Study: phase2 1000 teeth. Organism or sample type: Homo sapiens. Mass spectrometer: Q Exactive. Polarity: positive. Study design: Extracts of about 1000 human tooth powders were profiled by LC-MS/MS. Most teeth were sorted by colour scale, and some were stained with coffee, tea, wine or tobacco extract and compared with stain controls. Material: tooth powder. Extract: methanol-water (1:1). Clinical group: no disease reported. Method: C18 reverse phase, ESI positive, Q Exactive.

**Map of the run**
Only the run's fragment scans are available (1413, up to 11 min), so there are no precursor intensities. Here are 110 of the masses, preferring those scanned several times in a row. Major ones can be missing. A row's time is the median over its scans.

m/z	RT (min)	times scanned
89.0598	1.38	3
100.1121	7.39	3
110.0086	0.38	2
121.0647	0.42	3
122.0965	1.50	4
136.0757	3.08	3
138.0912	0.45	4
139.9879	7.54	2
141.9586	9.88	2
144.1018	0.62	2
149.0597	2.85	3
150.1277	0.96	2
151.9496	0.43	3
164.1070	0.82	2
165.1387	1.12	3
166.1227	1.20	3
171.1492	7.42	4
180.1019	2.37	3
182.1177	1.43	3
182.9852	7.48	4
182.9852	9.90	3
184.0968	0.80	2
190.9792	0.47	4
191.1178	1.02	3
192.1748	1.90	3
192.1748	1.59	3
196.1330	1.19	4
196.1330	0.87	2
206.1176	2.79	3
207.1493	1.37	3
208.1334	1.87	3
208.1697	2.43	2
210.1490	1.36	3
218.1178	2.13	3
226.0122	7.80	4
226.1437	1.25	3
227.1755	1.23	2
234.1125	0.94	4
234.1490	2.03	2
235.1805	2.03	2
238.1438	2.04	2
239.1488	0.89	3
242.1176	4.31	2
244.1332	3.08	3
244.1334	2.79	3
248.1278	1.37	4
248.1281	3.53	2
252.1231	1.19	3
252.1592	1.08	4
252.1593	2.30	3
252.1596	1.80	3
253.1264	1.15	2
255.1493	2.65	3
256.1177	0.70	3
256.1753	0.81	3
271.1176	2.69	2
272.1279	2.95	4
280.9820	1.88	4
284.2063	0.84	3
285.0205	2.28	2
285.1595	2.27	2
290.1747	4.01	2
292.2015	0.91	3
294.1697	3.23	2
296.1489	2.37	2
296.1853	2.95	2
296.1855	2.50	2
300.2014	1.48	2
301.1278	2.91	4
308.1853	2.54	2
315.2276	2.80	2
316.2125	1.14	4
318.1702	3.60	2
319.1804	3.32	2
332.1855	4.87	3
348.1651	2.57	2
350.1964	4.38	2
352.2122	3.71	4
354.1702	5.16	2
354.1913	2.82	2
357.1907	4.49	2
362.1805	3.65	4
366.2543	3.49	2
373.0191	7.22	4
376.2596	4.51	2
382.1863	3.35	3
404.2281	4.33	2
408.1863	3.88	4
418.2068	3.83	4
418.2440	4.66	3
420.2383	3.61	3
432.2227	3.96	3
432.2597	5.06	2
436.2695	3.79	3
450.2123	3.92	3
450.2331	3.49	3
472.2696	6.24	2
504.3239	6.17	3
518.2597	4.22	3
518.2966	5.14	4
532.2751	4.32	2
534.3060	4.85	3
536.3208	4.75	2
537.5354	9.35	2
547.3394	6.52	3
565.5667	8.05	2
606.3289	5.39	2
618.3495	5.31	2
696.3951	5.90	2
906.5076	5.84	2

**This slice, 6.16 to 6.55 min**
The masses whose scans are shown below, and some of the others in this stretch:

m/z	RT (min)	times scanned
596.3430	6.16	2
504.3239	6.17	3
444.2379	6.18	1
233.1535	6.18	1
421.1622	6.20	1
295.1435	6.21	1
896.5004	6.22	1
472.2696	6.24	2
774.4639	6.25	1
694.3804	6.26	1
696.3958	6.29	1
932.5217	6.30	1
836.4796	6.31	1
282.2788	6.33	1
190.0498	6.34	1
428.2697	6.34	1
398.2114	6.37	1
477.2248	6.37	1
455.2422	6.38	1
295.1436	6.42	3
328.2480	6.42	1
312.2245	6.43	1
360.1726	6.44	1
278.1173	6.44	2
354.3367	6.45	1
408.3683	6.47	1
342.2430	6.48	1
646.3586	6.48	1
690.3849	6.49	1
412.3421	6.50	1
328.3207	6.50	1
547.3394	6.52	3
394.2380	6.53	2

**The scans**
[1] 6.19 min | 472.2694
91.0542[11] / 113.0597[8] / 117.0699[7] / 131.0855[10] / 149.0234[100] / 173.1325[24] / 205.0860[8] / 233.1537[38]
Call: Fragment formulas: 233.1537 C15H21O2+, 173.1325 C13H17+, 149.0234 C8H5O3+. Ion formula probably C27H38NO6+.

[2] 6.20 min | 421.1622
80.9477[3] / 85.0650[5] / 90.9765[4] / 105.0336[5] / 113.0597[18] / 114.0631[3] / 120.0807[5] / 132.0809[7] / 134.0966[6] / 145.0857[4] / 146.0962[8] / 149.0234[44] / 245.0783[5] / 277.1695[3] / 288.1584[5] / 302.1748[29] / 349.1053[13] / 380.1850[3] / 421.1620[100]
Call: Fragments with one fitting formula: 146.0962 C10H12N+, 134.0966 C9H12N+, 132.0809 C9H10N+, 120.0807 C8H10N+, 113.0597 C6H9O2+.

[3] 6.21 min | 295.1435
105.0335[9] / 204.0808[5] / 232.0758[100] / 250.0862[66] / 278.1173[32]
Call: Neutral losses: H3N (ammonia) to 278.1173. Neutral formula C18H15NO2 ([M+NH4]+); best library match Ethyl 2-cyano-3,3-diphenylacrylate, SMILES CCOC(=O)C(C#N)=C(c1ccccc1)c1ccccc1.

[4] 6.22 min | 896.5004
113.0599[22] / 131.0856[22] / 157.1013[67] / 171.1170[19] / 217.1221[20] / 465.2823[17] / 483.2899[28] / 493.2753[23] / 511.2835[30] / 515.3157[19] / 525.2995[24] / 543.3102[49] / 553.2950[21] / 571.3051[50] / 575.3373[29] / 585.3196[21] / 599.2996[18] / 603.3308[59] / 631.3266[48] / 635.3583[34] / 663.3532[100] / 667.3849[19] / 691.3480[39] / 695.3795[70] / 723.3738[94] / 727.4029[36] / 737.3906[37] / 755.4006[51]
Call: Fragments with one fitting formula: 171.1170 C13H15+, 157.1013 C12H13+, 131.0856 C10H11+, 113.0599 C6H9O2+.

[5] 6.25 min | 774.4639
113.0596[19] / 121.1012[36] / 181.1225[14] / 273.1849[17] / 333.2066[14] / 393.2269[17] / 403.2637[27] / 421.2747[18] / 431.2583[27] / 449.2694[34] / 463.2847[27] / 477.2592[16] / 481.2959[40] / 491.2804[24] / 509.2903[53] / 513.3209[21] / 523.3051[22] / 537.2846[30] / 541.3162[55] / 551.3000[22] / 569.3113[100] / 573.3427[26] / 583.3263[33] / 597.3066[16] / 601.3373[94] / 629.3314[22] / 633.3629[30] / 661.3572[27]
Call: Fragments with one fitting formula: 121.1012 C9H13+, 113.0596 C6H9O2+.

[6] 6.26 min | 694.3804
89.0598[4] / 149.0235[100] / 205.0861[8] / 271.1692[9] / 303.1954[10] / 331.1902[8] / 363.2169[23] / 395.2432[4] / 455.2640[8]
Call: Formula candidates: C36H56NO12+ 0.62. Top candidate: [M+NH4]+ of C36H52O12. Assuming C36H56NO12+: assigned ions: 363.2169 C21H31O5+, 149.0235 C8H5O3+.

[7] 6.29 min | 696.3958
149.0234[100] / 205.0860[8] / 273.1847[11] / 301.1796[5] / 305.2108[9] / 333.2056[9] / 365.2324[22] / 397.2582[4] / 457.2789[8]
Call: Formula candidates: C36H58NO12+ 0.73. Top candidate: [M+NH4]+ of C36H54O12. Assuming C36H58NO12+: fragments: 365.2324 C21H33O5+, 333.2056 C20H29O4+, 273.1847 C18H25O2+, 149.0234 C8H5O3+.

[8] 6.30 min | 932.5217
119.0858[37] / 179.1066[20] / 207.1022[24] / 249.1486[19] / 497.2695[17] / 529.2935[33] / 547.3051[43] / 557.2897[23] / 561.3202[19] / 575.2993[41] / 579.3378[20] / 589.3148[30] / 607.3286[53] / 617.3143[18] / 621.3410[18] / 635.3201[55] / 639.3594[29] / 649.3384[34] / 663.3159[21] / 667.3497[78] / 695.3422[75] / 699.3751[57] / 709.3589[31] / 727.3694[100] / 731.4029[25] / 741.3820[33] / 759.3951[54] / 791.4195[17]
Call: Fragments with one fitting formula: 119.0858 C9H11+.

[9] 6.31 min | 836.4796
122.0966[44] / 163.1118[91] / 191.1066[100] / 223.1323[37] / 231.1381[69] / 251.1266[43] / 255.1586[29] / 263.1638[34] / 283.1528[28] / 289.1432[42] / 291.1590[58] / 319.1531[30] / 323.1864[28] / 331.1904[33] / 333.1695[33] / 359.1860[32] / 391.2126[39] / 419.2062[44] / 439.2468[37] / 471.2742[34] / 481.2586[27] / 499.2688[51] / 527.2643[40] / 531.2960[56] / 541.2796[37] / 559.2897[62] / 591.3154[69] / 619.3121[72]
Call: Fragments with one fitting formula: 163.1118 C11H15O+, 122.0966 C8H12N+.

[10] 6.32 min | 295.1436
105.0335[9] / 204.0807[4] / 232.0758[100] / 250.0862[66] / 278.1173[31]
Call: Neutral losses: H3N (ammonia) to 278.1173. Level 2: Ethyl 2-cyano-3,3-diphenylacrylate | C18H15NO2 | [M+NH4]+ | c1ccc(C(=C(C#N)C(=O)OCC)c2ccccc2)cc1

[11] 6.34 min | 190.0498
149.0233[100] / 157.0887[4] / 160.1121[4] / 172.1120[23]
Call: Ion formula probably C10H8NO3+.

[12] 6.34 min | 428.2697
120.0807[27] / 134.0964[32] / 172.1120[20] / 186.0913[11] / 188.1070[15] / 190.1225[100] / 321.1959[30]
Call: Fragments: 321.1959 C21H25N2O+, 190.1225 C12H16NO+, 188.1070 C12H14NO+, 172.1120 C12H14N+, 134.0964 C9H12N+, 120.0807 C8H10N+. Ion formula probably C28H34N3O+.

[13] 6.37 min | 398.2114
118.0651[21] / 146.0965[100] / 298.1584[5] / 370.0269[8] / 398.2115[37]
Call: Formula candidates: C27H28NO2+ 0.89. Top candidate: [M+H]+ of C27H27NO2. Assuming C27H28NO2+: peaks explained: 146.0965 C10H12N+, 118.0651 C8H8N+.

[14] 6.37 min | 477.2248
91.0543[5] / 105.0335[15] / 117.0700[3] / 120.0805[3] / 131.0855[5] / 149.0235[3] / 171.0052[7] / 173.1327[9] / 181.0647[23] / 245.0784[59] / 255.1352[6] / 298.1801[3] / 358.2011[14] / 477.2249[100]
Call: Ion formula probably C27H34NaO6+. Another ion of the same compound would help confirm this.

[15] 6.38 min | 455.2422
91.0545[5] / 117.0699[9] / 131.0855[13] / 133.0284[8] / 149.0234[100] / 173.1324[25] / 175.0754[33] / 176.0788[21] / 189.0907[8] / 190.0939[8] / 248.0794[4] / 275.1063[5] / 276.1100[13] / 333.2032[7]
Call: Assigned ions: 175.0754 C11H11O2+, 149.0234 C8H5O3+. Ion formula probably C27H35O6+.
Chance of each structure for C27H34O6 [M+H]+:
  20% 3-[3-(2-carboxyethyl)-4-decoxybenzoyl]benzoic acid, CCCCCCCCCCOc1ccc(C(=O)c2cccc(C(=O)O)c2)cc1CCC(=O)O
  9% CC(C)C(=O)OCC(C)(C)C(Cc1ccccc1)(OC(=O)c1ccccc1C(=O)O)C(C)C
  71% something else

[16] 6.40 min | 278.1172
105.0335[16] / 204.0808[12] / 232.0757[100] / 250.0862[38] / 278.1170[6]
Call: Neutral losses: C2H4 (ethylene) to 250.0862, C2H6O (ethanol) to 232.0757, C3H6O2 (methyl acetate or propionic acid) to 204.0808. Ethyl 2-cyano-3,3-diphenylacrylate, C18H15NO2, [M+H]+, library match (level 2). SMILES CCOC(=O)C(C#N)=C(c1ccccc1)c1ccccc1

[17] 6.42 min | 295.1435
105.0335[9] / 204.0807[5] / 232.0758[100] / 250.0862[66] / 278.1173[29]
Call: The precursor loses H3N (ammonia) to 278.1173. C18H15NO2, seen as [M+NH4]+. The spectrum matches Ethyl 2-cyano-3,3-diphenylacrylate, CCOC(=O)C(C#N)=C(c1ccccc1)c1ccccc1 (MSI level 2). Regioisomers cannot be ruled out by MS2.

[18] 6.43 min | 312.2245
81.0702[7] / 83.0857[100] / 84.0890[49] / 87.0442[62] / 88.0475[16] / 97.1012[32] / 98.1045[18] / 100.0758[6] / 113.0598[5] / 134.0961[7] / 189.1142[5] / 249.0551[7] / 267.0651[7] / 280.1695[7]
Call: Ion formula probably C18H31O4+. The selected precursor is its M+1 isotope peak.

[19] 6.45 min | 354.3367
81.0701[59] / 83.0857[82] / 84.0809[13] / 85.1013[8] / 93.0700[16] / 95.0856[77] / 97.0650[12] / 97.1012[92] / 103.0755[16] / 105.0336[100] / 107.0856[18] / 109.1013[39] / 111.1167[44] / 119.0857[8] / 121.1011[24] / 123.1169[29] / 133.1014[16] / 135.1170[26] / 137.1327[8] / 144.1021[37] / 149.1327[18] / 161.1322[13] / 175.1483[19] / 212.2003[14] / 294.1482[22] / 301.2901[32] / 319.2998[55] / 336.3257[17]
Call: Peaks explained: 97.1012 C7H13+, 95.0856 C7H11+, 83.0857 C6H11+, 81.0701 C6H9+. Composition C22H44NO2+; not identified further.

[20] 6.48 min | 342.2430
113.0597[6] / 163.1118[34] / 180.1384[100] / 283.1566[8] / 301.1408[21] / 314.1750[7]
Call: Fragments: 180.1384 C11H18NO+, 163.1118 C11H15O+, 113.0597 C6H9O2+. Ion formula probably C22H32NO2+.

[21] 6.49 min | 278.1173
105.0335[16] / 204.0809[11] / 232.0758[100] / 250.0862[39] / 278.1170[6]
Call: Losses: C2H4 (ethylene) to 250.0862, C2H6O (ethanol) to 232.0758, C3H6O2 (methyl acetate or propionic acid) to 204.0809. [M+H]+, C18H15NO2, CCOC(=O)C(C#N)=C(c1ccccc1)c1ccccc1, Ethyl 2-cyano-3,3-diphenylacrylate [level 2]

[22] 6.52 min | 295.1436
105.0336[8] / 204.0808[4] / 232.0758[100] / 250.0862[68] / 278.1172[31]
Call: The precursor loses H3N (ammonia) to 278.1172. C18H15NO2, seen as [M+NH4]+. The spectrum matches Ethyl 2-cyano-3,3-diphenylacrylate, c1ccccc1C(=C(C#N)C(=O)OCC)c1ccccc1 (MSI level 2). Stereochemistry is not determined.

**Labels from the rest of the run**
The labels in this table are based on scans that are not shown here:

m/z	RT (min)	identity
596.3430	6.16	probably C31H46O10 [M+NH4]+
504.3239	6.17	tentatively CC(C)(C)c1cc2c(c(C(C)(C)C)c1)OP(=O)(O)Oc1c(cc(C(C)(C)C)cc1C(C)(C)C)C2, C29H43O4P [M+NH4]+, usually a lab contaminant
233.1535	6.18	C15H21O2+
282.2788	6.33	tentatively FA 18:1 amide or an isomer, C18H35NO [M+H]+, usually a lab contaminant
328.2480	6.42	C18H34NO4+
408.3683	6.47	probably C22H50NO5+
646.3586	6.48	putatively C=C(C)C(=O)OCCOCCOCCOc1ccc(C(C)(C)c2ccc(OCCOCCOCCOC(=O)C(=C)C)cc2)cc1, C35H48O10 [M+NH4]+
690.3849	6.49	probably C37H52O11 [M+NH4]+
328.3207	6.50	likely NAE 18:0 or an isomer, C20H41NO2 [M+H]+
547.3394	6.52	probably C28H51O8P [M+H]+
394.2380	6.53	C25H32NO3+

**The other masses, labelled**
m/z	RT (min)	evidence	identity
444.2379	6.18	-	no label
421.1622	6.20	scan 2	no label
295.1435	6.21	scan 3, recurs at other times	putatively Ethyl 2-cyano-3,3-diphenylacrylate, C18H15NO2 [M+NH4]+ (perhaps background, or a peak's tail)
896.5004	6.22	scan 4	no label
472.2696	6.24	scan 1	tentatively C27H38NO6+
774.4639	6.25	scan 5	no label
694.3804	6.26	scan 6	no label
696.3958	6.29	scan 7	no label
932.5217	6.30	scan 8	no label
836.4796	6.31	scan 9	no label
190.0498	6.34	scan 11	tentatively C10H8NO3+
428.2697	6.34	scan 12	tentatively C28H34N3O+
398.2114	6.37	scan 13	no label
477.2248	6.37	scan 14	tentatively C27H34NaO6+
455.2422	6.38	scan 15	tentatively C27H35O6+
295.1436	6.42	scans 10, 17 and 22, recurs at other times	putatively Ethyl 2-cyano-3,3-diphenylacrylate, C18H15NO2 [M+NH4]+ (perhaps background, or a peak's tail)
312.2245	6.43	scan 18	perhaps an isotope peak of C18H31O4+
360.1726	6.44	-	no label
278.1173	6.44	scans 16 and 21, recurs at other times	putatively Ethyl 2-cyano-3,3-diphenylacrylate, C18H15NO2 [M+H]+ (perhaps background, or a peak's tail)
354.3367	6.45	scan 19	C22H44NO2+
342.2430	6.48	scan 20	tentatively C22H32NO2+
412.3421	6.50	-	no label